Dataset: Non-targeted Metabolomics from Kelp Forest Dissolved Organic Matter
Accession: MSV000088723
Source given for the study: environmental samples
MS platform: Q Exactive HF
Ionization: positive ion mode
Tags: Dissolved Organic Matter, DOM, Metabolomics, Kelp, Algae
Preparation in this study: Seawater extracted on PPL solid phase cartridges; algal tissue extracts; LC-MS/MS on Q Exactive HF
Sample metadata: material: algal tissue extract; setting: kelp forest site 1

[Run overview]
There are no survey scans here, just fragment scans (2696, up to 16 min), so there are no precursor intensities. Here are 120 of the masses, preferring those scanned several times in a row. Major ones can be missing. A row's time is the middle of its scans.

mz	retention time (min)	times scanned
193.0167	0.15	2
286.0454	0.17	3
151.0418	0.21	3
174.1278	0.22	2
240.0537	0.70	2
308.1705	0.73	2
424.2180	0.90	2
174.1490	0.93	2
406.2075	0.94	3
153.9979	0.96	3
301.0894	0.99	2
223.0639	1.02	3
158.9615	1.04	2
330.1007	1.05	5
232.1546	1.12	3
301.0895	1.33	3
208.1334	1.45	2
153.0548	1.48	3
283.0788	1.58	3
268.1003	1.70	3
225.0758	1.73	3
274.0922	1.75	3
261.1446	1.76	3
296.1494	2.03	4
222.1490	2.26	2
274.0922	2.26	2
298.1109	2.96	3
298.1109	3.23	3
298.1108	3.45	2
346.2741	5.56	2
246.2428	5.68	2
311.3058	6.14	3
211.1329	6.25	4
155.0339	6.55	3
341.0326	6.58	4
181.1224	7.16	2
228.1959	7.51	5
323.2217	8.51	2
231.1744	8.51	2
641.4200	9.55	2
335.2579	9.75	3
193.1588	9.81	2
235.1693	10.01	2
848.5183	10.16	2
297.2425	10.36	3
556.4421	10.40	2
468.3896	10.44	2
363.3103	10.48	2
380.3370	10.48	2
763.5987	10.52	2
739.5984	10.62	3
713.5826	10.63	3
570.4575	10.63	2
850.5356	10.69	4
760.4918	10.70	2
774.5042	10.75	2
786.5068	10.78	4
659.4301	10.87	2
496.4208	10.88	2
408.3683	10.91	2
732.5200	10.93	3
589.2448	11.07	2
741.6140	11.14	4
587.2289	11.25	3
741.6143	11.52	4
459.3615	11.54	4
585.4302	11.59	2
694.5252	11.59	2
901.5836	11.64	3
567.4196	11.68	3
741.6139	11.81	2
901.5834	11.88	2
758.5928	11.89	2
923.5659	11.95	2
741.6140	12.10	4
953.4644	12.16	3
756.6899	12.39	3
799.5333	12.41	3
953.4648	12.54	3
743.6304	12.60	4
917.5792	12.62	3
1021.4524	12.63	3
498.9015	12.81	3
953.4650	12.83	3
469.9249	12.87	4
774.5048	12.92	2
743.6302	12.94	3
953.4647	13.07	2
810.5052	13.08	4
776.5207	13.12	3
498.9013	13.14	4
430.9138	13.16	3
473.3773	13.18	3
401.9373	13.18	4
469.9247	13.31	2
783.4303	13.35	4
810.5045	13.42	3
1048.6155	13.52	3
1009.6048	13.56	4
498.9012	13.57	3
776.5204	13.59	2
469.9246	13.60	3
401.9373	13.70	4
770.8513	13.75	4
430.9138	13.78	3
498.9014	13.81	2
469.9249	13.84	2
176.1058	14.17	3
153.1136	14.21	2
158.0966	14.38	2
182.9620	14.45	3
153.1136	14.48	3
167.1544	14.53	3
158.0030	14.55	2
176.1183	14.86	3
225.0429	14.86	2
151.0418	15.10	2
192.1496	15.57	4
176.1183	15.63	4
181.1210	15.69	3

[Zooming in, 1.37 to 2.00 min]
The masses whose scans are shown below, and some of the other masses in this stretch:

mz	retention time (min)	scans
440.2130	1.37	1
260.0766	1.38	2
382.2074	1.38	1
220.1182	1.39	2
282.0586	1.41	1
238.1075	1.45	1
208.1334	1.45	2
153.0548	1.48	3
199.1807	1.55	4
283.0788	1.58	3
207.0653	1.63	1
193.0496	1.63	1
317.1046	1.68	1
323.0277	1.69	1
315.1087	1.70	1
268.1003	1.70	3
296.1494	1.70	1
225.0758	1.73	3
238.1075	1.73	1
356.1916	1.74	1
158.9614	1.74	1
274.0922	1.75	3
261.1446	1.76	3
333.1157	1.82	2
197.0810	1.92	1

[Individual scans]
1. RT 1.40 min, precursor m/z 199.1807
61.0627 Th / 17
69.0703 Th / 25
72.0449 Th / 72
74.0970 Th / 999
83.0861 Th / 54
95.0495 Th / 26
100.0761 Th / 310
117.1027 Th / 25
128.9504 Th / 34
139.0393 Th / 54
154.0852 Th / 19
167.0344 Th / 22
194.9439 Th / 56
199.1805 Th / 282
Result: Ion C11H23N2O+, likely [M+H]+ of C11H22N2O; structure open.
Ranked candidates for C11H22N2O [M+H]+: 3-cyclohexyl-1,1-diethylurea, CCN(CC)C(=O)NC1CCCCC1 20% | not listed 80%
Fragment ions: 199.1805 C11H23N2O+ precursor | 100.0761 C5H10NO+ (loss of C6H13N) | 83.0861 C6H11+ (loss of C5H12N2O) | 74.0970 C4H12N+ (loss of C7H11NO) | 72.0449 C3H6NO+ (loss of C8H17N)

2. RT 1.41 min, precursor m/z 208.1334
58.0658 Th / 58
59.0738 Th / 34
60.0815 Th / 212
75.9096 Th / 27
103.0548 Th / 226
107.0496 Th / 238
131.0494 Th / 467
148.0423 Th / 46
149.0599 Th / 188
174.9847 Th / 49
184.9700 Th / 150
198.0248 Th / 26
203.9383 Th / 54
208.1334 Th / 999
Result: The ion is C12H18NO2+.
Ranked candidates for C12H17NO2 [M]+: Phenylalanine betaine, C[N+](C)(C)C(Cc1ccccc1)C(=O)[O-] 11% | not listed 89%
Fragment ions: 208.1334 C12H18NO2+ precursor | 149.0599 C9H9O2+ (loss of C3H9N) | 131.0494 C9H7O+ | 107.0496 C7H7O+ (loss of C5H11NO) | 103.0548 C8H7+ (loss of C4H11NO2) | 60.0815 C3H10N+ (loss of C9H8O2) | 58.0658 C3H8N+ (loss of C9H10O2)

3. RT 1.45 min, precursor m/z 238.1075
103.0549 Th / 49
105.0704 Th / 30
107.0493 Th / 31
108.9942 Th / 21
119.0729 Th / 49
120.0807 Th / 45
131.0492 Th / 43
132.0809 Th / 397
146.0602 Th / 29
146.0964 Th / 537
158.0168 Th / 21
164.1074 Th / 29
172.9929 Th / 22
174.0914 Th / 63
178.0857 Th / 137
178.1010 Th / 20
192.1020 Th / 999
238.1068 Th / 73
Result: Ion C12H16NO4+, likely [M+H]+ of C12H15NO4; structure open.
Fragment ions: 238.1068 C12H16NO4+ precursor | 192.1020 C11H14NO2+ (loss of CH2O2) | 174.0914 C11H12NO+ (loss of CH2O2 + H2O) | 146.0964 C10H12N+ (loss of C2H4O4) | 132.0809 C9H10N+ (loss of C3H6O4) | 131.0492 C9H7O+ (loss of C3H9NO3) | 120.0807 C8H10N+ (loss of C4H6O4) | 103.0549 C8H7+ (loss of C4H9NO4)

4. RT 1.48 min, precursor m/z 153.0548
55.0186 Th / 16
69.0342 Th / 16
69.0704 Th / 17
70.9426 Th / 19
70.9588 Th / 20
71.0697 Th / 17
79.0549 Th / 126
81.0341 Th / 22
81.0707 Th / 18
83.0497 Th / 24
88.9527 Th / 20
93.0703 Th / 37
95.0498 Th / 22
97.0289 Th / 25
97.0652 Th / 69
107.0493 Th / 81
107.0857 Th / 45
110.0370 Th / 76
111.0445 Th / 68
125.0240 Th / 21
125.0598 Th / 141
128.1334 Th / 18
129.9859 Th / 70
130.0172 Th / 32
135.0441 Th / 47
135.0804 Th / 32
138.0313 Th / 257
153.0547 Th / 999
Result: The ion is C8H9O3+.
Fragment ions: 153.0547 C8H9O3+ precursor | 138.0313 C7H6O3+• | 135.0441 C8H7O2+ (loss of H2O) | 125.0598 C7H9O2+ (loss of CO) | 125.0240 C6H5O3+ (loss of C2H4) | 111.0445 C6H7O2+ (loss of C2H2O) | 110.0370 C6H6O2+• | 107.0493 C7H7O+ (loss of CH2O2) | 97.0652 C6H9O+ (loss of C2O2) | 97.0289 C5H5O2+ (loss of C3H4O) | 95.0498 C6H7O+ (loss of C2H2O2) | 83.0497 C5H7O+ (loss of C3H2O2) | 81.0707 C6H9+ (loss of C2O3) | 81.0341 C5H5O+ (loss of C3H4O2) | 79.0549 C6H7+ (loss of C2H2O3) | 69.0704 C5H9+ (loss of C3O3) | 69.0342 C4H5O+ (loss of C4H4O2) | 55.0186 C3H3O+ (loss of C5H6O2)

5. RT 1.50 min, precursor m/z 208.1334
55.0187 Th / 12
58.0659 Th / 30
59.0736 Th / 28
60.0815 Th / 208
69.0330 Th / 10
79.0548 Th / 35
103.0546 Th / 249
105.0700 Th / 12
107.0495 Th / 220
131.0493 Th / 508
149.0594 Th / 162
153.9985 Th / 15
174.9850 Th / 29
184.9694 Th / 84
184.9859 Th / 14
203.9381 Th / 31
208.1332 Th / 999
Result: The ion is C12H18NO2+.
Fragment ions: 208.1332 C12H18NO2+ precursor | 149.0594 C9H9O2+ (loss of C3H9N) | 131.0493 C9H7O+ | 107.0495 C7H7O+ (loss of C5H11NO) | 103.0546 C8H7+ (loss of C4H11NO2) | 79.0548 C6H7+ (loss of C6H11NO2) | 60.0815 C3H10N+ (loss of C9H8O2) | 58.0659 C3H8N+ (loss of C9H10O2)

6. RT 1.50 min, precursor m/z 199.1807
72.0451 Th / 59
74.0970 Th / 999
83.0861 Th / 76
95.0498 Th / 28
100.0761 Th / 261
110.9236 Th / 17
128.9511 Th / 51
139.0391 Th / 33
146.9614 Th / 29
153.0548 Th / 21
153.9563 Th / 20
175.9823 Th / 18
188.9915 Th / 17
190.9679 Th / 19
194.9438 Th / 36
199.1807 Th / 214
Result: Ion C11H23N2O+, likely [M+H]+ of C11H22N2O; structure open.
Ranked candidates for C11H22N2O [M+H]+: 3-cyclohexyl-1,1-diethylurea, CCN(CC)C(=O)NC1CCCCC1 20% | not listed 80%
Fragment ions: 199.1807 C11H23N2O+ precursor | 100.0761 C5H10NO+ (loss of C6H13N) | 83.0861 C6H11+ (loss of C5H12N2O) | 74.0970 C4H12N+ (loss of C7H11NO) | 72.0451 C3H6NO+ (loss of C8H17N)

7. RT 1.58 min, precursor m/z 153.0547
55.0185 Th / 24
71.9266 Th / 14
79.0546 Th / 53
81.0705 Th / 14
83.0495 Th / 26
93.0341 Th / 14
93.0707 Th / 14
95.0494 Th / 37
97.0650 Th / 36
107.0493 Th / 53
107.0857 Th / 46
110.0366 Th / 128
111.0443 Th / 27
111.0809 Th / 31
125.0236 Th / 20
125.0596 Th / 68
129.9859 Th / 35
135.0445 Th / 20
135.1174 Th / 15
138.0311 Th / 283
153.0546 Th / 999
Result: The ion is C8H9O3+.
Ranked candidates: Ortho-Vanillin, COc1cccc(C=O)c1O as [M+H]+ 8% | 3-(hydroxymethyl)-6-methoxybenzene-1,2-diol, COc1ccc(CO)c(O)c1O as [M+H-H2O]+ 4% | not listed 88%
Fragment ions: 153.0546 C8H9O3+ precursor | 138.0311 C7H6O3+• | 135.0445 C8H7O2+ (loss of H2O) | 125.0596 C7H9O2+ (loss of CO) | 125.0236 C6H5O3+ (loss of C2H4) | 111.0443 C6H7O2+ (loss of C2H2O) | 110.0366 C6H6O2+• | 107.0493 C7H7O+ (loss of CH2O2) | 97.0650 C6H9O+ (loss of C2O2) | 95.0494 C6H7O+ (loss of C2H2O2) | 93.0341 C6H5O+ (loss of C2H4O2) | 83.0495 C5H7O+ (loss of C3H2O2) | 81.0705 C6H9+ (loss of C2O3) | 79.0546 C6H7+ (loss of C2H2O3) | 55.0185 C3H3O+ (loss of C5H6O2)

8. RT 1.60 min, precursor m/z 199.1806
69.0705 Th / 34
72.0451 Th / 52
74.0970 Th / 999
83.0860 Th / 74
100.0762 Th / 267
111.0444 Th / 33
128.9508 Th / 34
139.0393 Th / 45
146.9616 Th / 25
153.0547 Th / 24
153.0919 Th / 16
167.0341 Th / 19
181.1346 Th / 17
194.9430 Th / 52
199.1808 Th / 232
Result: Ion C11H23N2O+, likely [M+H]+ of C11H22N2O; structure open.
Ranked candidates for C11H22N2O [M+H]+: 3-cyclohexyl-1,1-diethylurea, CCN(CC)C(=O)NC1CCCCC1 20% | not listed 80%
Fragment ions: 199.1808 C11H23N2O+ precursor | 100.0762 C5H10NO+ (loss of C6H13N) | 83.0860 C6H11+ (loss of C5H12N2O) | 74.0970 C4H12N+ (loss of C7H11NO) | 72.0451 C3H6NO+ (loss of C8H17N)

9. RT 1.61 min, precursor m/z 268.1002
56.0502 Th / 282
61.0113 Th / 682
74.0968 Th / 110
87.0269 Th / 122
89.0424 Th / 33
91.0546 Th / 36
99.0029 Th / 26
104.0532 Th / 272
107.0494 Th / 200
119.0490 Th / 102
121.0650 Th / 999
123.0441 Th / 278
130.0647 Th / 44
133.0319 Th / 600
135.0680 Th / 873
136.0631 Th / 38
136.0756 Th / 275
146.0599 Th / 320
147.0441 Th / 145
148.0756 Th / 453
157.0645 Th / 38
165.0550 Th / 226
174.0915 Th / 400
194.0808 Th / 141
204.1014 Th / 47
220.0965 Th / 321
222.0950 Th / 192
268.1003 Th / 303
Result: The ion is C13H18NO3S+.
Fragment ions: 268.1003 C13H18NO3S+ precursor | 222.0950 C12H16NOS+ (loss of CH2O2) | 174.0915 C11H12NO+ (loss of C2H6O2S) | 165.0550 C9H9O3+ (loss of C4H9NS) | 148.0756 C9H10NO+ (loss of C4H8O2S) | 147.0441 C9H7O2+ (loss of C4H11NOS) | 146.0599 C9H8NO+ (loss of C4H10O2S) | 136.0756 C8H10NO+ (loss of C5H8O2S) | 135.0680 C8H9NO+• | 133.0319 C5H9O2S+ (loss of C8H9NO) | 130.0647 C9H8N+ (loss of C4H10O3S) | 123.0441 C7H7O2+ (loss of C6H11NOS) | 121.0650 C8H9O+ (loss of C5H9NO2S) | 119.0490 C8H7O+ (loss of C5H11NO2S) | 107.0494 C7H7O+ (loss of C6H11NO2S) | 104.0532 C4H10NS+ (loss of C9H8O3) | 87.0269 C4H7S+ (loss of C9H11NO3) | 74.0968 C4H12N+ (loss of C9H6O3S) | 61.0113 C2H5S+ | 56.0502 C3H6N+

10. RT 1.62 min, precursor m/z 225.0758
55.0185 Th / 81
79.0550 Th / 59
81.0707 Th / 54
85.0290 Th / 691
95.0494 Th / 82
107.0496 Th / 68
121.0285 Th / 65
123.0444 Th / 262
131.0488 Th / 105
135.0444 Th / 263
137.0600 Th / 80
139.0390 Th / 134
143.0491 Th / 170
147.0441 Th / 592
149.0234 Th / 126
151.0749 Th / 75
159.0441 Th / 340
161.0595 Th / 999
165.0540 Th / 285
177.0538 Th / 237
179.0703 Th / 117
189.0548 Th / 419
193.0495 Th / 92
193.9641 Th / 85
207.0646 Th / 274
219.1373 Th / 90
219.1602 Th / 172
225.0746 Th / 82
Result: Ion C11H13O5+, likely [M+H]+ of C11H12O5; structure open.
Fragment ions: 225.0746 C11H13O5+ precursor | 193.0495 C10H9O4+ (loss of CH4O) | 189.0548 C11H9O3+ (loss of 2 H2O) | 179.0703 C10H11O3+ (loss of CH2O2) | 161.0595 C10H9O2+ (loss of CH2O2 + H2O) | 159.0441 C10H7O2+ | 151.0749 C9H11O2+ (loss of C2H2O3) | 149.0234 C8H5O3+ (loss of C3H8O2) | 147.0441 C9H7O2+ (loss of C2H6O3) | 143.0491 C10H7O+ | 139.0390 C7H7O3+ (loss of C4H6O2) | 137.0600 C8H9O2+ (loss of C3H4O3) | 135.0444 C8H7O2+ (loss of C3H6O3) | 131.0488 C9H7O+ (loss of C2H6O4) | 123.0444 C7H7O2+ (loss of C4H6O3) | 121.0285 C7H5O2+ (loss of C4H8O3) | 107.0496 C7H7O+ (loss of C4H6O4) | 95.0494 C6H7O+ (loss of C5H6O4) | 85.0290 C4H5O2+ (loss of C7H8O3) | 81.0707 C6H9+ (loss of C5H4O5) | 79.0550 C6H7+ (loss of C5H6O5) | 55.0185 C3H3O+ (loss of C8H10O4)

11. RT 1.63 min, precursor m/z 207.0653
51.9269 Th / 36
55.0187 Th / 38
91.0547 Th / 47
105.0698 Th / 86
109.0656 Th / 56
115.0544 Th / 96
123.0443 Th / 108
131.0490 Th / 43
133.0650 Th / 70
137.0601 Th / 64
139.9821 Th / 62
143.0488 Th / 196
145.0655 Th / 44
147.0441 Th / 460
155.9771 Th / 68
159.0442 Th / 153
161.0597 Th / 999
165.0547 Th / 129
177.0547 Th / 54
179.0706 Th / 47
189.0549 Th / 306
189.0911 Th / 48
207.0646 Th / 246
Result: The ion is C11H11O4+.
Fragment ions: 207.0646 C11H11O4+ precursor | 189.0549 C11H9O3+ (loss of H2O) | 179.0706 C10H11O3+ (loss of CO) | 177.0547 C10H9O3+ (loss of CH2O) | 165.0547 C9H9O3+ (loss of C2H2O) | 161.0597 C10H9O2+ (loss of CH2O2) | 159.0442 C10H7O2+ (loss of CH4O2) | 147.0441 C9H7O2+ (loss of C2H4O2) | 145.0655 C10H9O+ (loss of CH2O3) | 143.0488 C10H7O+ (loss of CH2O2 + H2O) | 137.0601 C8H9O2+ (loss of C3H2O2) | 133.0650 C9H9O+ (loss of C2H2O3) | 131.0490 C9H7O+ (loss of C2H4O3) | 123.0443 C7H7O2+ (loss of C4H4O2) | 115.0544 C9H7+ (loss of C2H4O4) | 109.0656 C7H9O+ (loss of C4H2O3) | 105.0698 C8H9+ (loss of C3H2O4) | 91.0547 C7H7+ (loss of C4H4O4)

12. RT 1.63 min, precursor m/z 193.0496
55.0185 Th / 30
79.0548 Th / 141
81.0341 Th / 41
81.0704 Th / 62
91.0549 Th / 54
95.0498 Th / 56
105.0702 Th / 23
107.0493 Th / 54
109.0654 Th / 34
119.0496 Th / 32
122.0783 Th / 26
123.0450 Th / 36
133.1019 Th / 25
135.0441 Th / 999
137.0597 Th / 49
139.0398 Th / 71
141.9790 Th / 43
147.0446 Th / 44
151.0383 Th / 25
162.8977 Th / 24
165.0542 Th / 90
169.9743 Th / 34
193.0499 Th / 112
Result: The ion is C10H9O4+.
Fragment ions: 193.0499 C10H9O4+ precursor | 165.0542 C9H9O3+ (loss of CO) | 147.0446 C9H7O2+ (loss of CH2O2) | 139.0398 C7H7O3+ (loss of C3H2O) | 137.0597 C8H9O2+ (loss of C2O2) | 135.0441 C8H7O2+ (loss of C2H2O2) | 107.0493 C7H7O+ (loss of C3H2O3) | 95.0498 C6H7O+ (loss of C4H2O3) | 91.0549 C7H7+ (loss of C3H2O4) | 81.0341 C5H5O+ (loss of C5H4O3) | 79.0548 C6H7+ (loss of C4H2O4)

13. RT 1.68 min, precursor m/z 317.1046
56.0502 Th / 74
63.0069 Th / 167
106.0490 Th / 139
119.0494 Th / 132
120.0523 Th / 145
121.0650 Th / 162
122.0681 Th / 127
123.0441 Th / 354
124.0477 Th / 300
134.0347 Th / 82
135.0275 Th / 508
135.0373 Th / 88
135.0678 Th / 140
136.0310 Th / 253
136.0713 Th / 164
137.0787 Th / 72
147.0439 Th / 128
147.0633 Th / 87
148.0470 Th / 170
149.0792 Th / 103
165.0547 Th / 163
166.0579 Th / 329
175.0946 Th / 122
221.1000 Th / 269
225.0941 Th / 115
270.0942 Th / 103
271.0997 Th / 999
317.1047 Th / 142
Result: Losses from the precursor: CH2O2 to 271.0997. By mass alone: 123.0441 C7H7O2+, 121.0650 C8H9O+, 56.0502 C3H6N+. No formula scored well. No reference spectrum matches.

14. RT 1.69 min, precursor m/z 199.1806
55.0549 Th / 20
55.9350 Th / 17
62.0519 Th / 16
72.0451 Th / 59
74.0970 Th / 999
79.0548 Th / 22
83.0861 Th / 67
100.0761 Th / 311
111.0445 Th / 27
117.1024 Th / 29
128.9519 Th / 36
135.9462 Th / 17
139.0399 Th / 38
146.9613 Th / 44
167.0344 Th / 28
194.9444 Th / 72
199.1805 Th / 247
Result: Ion C11H23N2O+, likely [M+H]+ of C11H22N2O; structure open.
Ranked candidates for C11H22N2O [M+H]+: 3-cyclohexyl-1,1-diethylurea, CCN(CC)C(=O)NC1CCCCC1 20% | not listed 80%
Fragment ions: 199.1805 C11H23N2O+ precursor | 100.0761 C5H10NO+ (loss of C6H13N) | 83.0861 C6H11+ (loss of C5H12N2O) | 74.0970 C4H12N+ (loss of C7H11NO) | 72.0451 C3H6NO+ (loss of C8H17N)

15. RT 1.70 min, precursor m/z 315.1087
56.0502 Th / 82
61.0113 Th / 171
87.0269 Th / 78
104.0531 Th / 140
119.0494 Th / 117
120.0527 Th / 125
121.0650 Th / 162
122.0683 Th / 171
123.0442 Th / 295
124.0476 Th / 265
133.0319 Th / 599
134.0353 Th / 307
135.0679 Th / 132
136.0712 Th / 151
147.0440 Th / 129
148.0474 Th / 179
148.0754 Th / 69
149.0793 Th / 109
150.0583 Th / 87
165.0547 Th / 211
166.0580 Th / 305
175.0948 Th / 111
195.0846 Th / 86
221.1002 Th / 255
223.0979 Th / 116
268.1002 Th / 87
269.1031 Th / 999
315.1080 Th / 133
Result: Losses from the precursor: CH2O2 to 269.1031. By mass alone: 123.0442 C7H7O2+, 121.0650 C8H9O+, 56.0502 C3H6N+. No formula scored well. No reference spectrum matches.

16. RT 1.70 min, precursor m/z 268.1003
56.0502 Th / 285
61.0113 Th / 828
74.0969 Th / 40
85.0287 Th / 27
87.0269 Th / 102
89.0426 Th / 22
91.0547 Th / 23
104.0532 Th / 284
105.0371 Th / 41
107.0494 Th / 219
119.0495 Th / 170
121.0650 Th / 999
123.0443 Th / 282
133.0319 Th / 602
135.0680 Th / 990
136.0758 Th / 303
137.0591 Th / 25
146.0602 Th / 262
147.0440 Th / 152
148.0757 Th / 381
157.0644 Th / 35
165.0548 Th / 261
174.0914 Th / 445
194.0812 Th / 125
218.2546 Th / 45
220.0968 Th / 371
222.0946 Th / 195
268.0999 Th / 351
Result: The ion is C13H18NO3S+. Likely class: Carboxylic acids and derivatives.
Fragment ions: 268.0999 C13H18NO3S+ precursor | 222.0946 C12H16NOS+ (loss of CH2O2) | 220.0968 C12H14NO3+ (loss of CH4S) | 194.0812 C10H12NO3+ (loss of C3H6S) | 174.0914 C11H12NO+ (loss of C2H6O2S) | 165.0548 C9H9O3+ (loss of C4H9NS) | 148.0757 C9H10NO+ (loss of C4H8O2S) | 147.0440 C9H7O2+ (loss of C4H11NOS) | 146.0602 C9H8NO+ (loss of C4H10O2S) | 136.0758 C8H10NO+ (loss of C5H8O2S) | 135.0680 C8H9NO+• | 133.0319 C5H9O2S+ (loss of C8H9NO) | 123.0443 C7H7O2+ (loss of C6H11NOS) | 121.0650 C8H9O+ (loss of C5H9NO2S) | 119.0495 C8H7O+ (loss of C5H11NO2S) | 107.0494 C7H7O+ (loss of C6H11NO2S) | 105.0371 C4H9OS+ (loss of C9H9NO2) | 104.0532 C4H10NS+ (loss of C9H8O3) | 87.0269 C4H7S+ (loss of C9H11NO3) | 61.0113 C2H5S+ | 56.0502 C3H6N+

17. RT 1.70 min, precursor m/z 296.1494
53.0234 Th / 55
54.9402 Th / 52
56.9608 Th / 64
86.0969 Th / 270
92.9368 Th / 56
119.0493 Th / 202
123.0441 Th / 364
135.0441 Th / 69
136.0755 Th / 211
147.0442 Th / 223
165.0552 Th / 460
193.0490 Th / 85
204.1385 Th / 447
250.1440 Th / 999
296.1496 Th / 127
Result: Ion C15H22NO5+, likely [M+H]+ of C15H21NO5; structure open.
Ranked candidates for C15H21NO5 [M+H]+: CC(C)CC(NC(Cc1ccc(O)cc1)C(=O)O)C(=O)O 11% | not listed 89%
Fragment ions: 296.1496 C15H22NO5+ precursor | 250.1440 C14H20NO3+ (loss of CH2O2) | 204.1385 C13H18NO+ (loss of C2H4O4) | 165.0552 C9H9O3+ (loss of C6H13NO2) | 147.0442 C9H7O2+ (loss of C6H15NO3) | 136.0755 C8H10NO+ (loss of C7H12O4) | 135.0441 C8H7O2+ (loss of C7H15NO3) | 123.0441 C7H7O2+ (loss of C8H15NO3) | 119.0493 C8H7O+ (loss of C7H15NO4) | 86.0969 C5H12N+

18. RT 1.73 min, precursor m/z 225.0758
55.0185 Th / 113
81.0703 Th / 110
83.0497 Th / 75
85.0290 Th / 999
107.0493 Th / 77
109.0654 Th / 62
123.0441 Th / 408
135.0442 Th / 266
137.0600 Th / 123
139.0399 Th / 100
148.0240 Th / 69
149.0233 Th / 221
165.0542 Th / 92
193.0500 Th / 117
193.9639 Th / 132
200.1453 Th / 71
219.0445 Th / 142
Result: The ion is C11H13O5+.
Fragment ions: 193.0500 C10H9O4+ (loss of CH4O) | 165.0542 C9H9O3+ (loss of C2H4O2) | 149.0233 C8H5O3+ (loss of C3H8O2) | 139.0399 C7H7O3+ (loss of C4H6O2) | 137.0600 C8H9O2+ (loss of C3H4O3) | 135.0442 C8H7O2+ (loss of C3H6O3) | 123.0441 C7H7O2+ (loss of C4H6O3) | 109.0654 C7H9O+ (loss of C4H4O4) | 107.0493 C7H7O+ (loss of C4H6O4) | 85.0290 C4H5O2+ (loss of C7H8O3) | 83.0497 C5H7O+ (loss of C6H6O4) | 81.0703 C6H9+ (loss of C5H4O5) | 55.0185 C3H3O+ (loss of C8H10O4)

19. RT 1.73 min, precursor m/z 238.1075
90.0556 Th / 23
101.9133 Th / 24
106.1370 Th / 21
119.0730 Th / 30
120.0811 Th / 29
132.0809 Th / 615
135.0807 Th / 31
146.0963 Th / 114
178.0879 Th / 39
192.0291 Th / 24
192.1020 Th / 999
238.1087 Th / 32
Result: Ion C12H16NO4+, likely [M+H]+ of C12H15NO4; structure open. Likely class: Carboxylic acids and derivatives.
Ranked candidates for C12H15NO4 [M+H]+: 2-(2-carboxyethylamino)-3-phenylpropanoic acid, O=C(O)CCNC(Cc1ccccc1)C(=O)O (in silico) 22% | not listed 78%
Fragment ions: 238.1087 C12H16NO4+ precursor | 192.1020 C11H14NO2+ (loss of CH2O2) | 146.0963 C10H12N+ (loss of C2H4O4) | 132.0809 C9H10N+ (loss of C3H6O4)

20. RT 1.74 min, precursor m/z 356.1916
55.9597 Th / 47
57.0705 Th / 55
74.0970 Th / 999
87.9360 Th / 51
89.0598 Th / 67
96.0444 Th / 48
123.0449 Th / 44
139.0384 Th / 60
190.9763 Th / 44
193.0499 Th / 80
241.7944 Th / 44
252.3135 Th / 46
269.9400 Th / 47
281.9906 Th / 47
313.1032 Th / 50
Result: Candidate ion formulas, none certain: C14H30NO9+ 0.66. Assuming C14H30NO9+: assigned ions: 193.0499 C10H9O4+, 139.0384 C7H7O3+, 123.0449 C7H7O2+, 89.0598 C4H9O2+, 57.0705 C4H9+. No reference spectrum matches.

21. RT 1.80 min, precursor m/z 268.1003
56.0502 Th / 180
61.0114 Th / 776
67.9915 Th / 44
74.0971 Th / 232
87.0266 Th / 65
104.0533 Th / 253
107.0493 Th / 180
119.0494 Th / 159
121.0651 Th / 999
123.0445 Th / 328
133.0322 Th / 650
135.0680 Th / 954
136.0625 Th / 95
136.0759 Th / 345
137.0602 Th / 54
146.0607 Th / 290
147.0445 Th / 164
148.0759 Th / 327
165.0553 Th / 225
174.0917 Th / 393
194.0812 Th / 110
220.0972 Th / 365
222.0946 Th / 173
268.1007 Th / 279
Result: The ion is C13H18NO3S+.
Fragment ions: 268.1007 C13H18NO3S+ precursor | 222.0946 C12H16NOS+ (loss of CH2O2) | 220.0972 C12H14NO3+ (loss of CH4S) | 194.0812 C10H12NO3+ (loss of C3H6S) | 174.0917 C11H12NO+ (loss of C2H6O2S) | 165.0553 C9H9O3+ (loss of C4H9NS) | 148.0759 C9H10NO+ (loss of C4H8O2S) | 147.0445 C9H7O2+ (loss of C4H11NOS) | 146.0607 C9H8NO+ (loss of C4H10O2S) | 137.0602 C8H9O2+ (loss of C5H9NOS) | 136.0759 C8H10NO+ (loss of C5H8O2S) | 135.0680 C8H9NO+• | 133.0322 C5H9O2S+ (loss of C8H9NO) | 123.0445 C7H7O2+ (loss of C6H11NOS) | 121.0651 C8H9O+ (loss of C5H9NO2S) | 119.0494 C8H7O+ (loss of C5H11NO2S) | 107.0493 C7H7O+ (loss of C6H11NO2S) | 104.0533 C4H10NS+ (loss of C9H8O3) | 87.0266 C4H7S+ (loss of C9H11NO3) | 74.0971 C4H12N+ (loss of C9H6O3S) | 61.0114 C2H5S+ | 56.0502 C3H6N+

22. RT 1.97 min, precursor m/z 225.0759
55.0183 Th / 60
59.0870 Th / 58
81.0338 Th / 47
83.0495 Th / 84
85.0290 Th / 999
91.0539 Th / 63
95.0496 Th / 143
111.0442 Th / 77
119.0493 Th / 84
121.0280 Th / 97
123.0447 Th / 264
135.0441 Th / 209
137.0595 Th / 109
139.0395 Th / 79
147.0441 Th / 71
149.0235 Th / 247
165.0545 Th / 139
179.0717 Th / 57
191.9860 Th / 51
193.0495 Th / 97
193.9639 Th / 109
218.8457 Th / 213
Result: The ion is C11H13O5+.
Fragment ions: 193.0495 C10H9O4+ (loss of CH4O) | 179.0717 C10H11O3+ (loss of CH2O2) | 165.0545 C9H9O3+ (loss of C2H4O2) | 149.0235 C8H5O3+ (loss of C3H8O2) | 147.0441 C9H7O2+ (loss of C2H6O3) | 139.0395 C7H7O3+ (loss of C4H6O2) | 137.0595 C8H9O2+ (loss of C3H4O3) | 135.0441 C8H7O2+ (loss of C3H6O3) | 123.0447 C7H7O2+ (loss of C4H6O3) | 121.0280 C7H5O2+ (loss of C4H8O3) | 119.0493 C8H7O+ (loss of C3H6O4) | 111.0442 C6H7O2+ (loss of C5H6O3) | 95.0496 C6H7O+ (loss of C5H6O4) | 91.0539 C7H7+ (loss of C4H6O5) | 85.0290 C4H5O2+ (loss of C7H8O3) | 83.0495 C5H7O+ (loss of C6H6O4) | 81.0338 C5H5O+ (loss of C6H8O4) | 55.0183 C3H3O+ (loss of C8H10O4)

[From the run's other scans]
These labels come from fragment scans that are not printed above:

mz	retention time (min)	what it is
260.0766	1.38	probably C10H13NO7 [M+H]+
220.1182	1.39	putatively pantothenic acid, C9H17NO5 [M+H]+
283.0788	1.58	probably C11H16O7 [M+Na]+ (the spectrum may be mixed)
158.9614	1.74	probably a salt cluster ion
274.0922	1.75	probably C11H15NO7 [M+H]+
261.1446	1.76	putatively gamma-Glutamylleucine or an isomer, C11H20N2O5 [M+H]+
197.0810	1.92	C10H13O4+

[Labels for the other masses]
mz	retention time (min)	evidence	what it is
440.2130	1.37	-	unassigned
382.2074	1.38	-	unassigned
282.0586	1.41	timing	probably [M+Na]+ of the molecule that gives 260.0766 (C10H13NO7)
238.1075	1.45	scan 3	probably C12H15NO4 [M+H]+
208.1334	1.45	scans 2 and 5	C12H18NO2+
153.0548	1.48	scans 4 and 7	C8H9O3+
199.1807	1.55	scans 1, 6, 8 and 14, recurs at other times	probably C11H22N2O [M+H]+ (perhaps background, or a peak's tail)
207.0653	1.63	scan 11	C11H11O4+
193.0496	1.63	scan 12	C10H9O4+
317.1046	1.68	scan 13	unassigned
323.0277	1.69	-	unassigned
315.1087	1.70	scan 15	unassigned
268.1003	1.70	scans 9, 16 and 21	C13H18NO3S+
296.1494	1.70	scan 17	probably C15H21NO5 [M+H]+
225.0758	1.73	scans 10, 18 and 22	probably C11H12O5 [M+H]+
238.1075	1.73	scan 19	probably C12H15NO4 [M+H]+
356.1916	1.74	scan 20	unassigned
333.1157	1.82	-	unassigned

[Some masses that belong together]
- At 1.38 min, 2 masses probably come from one molecule, C10H13NO7: 260.0766 [M+H]+ and 282.0586 [M+Na]+.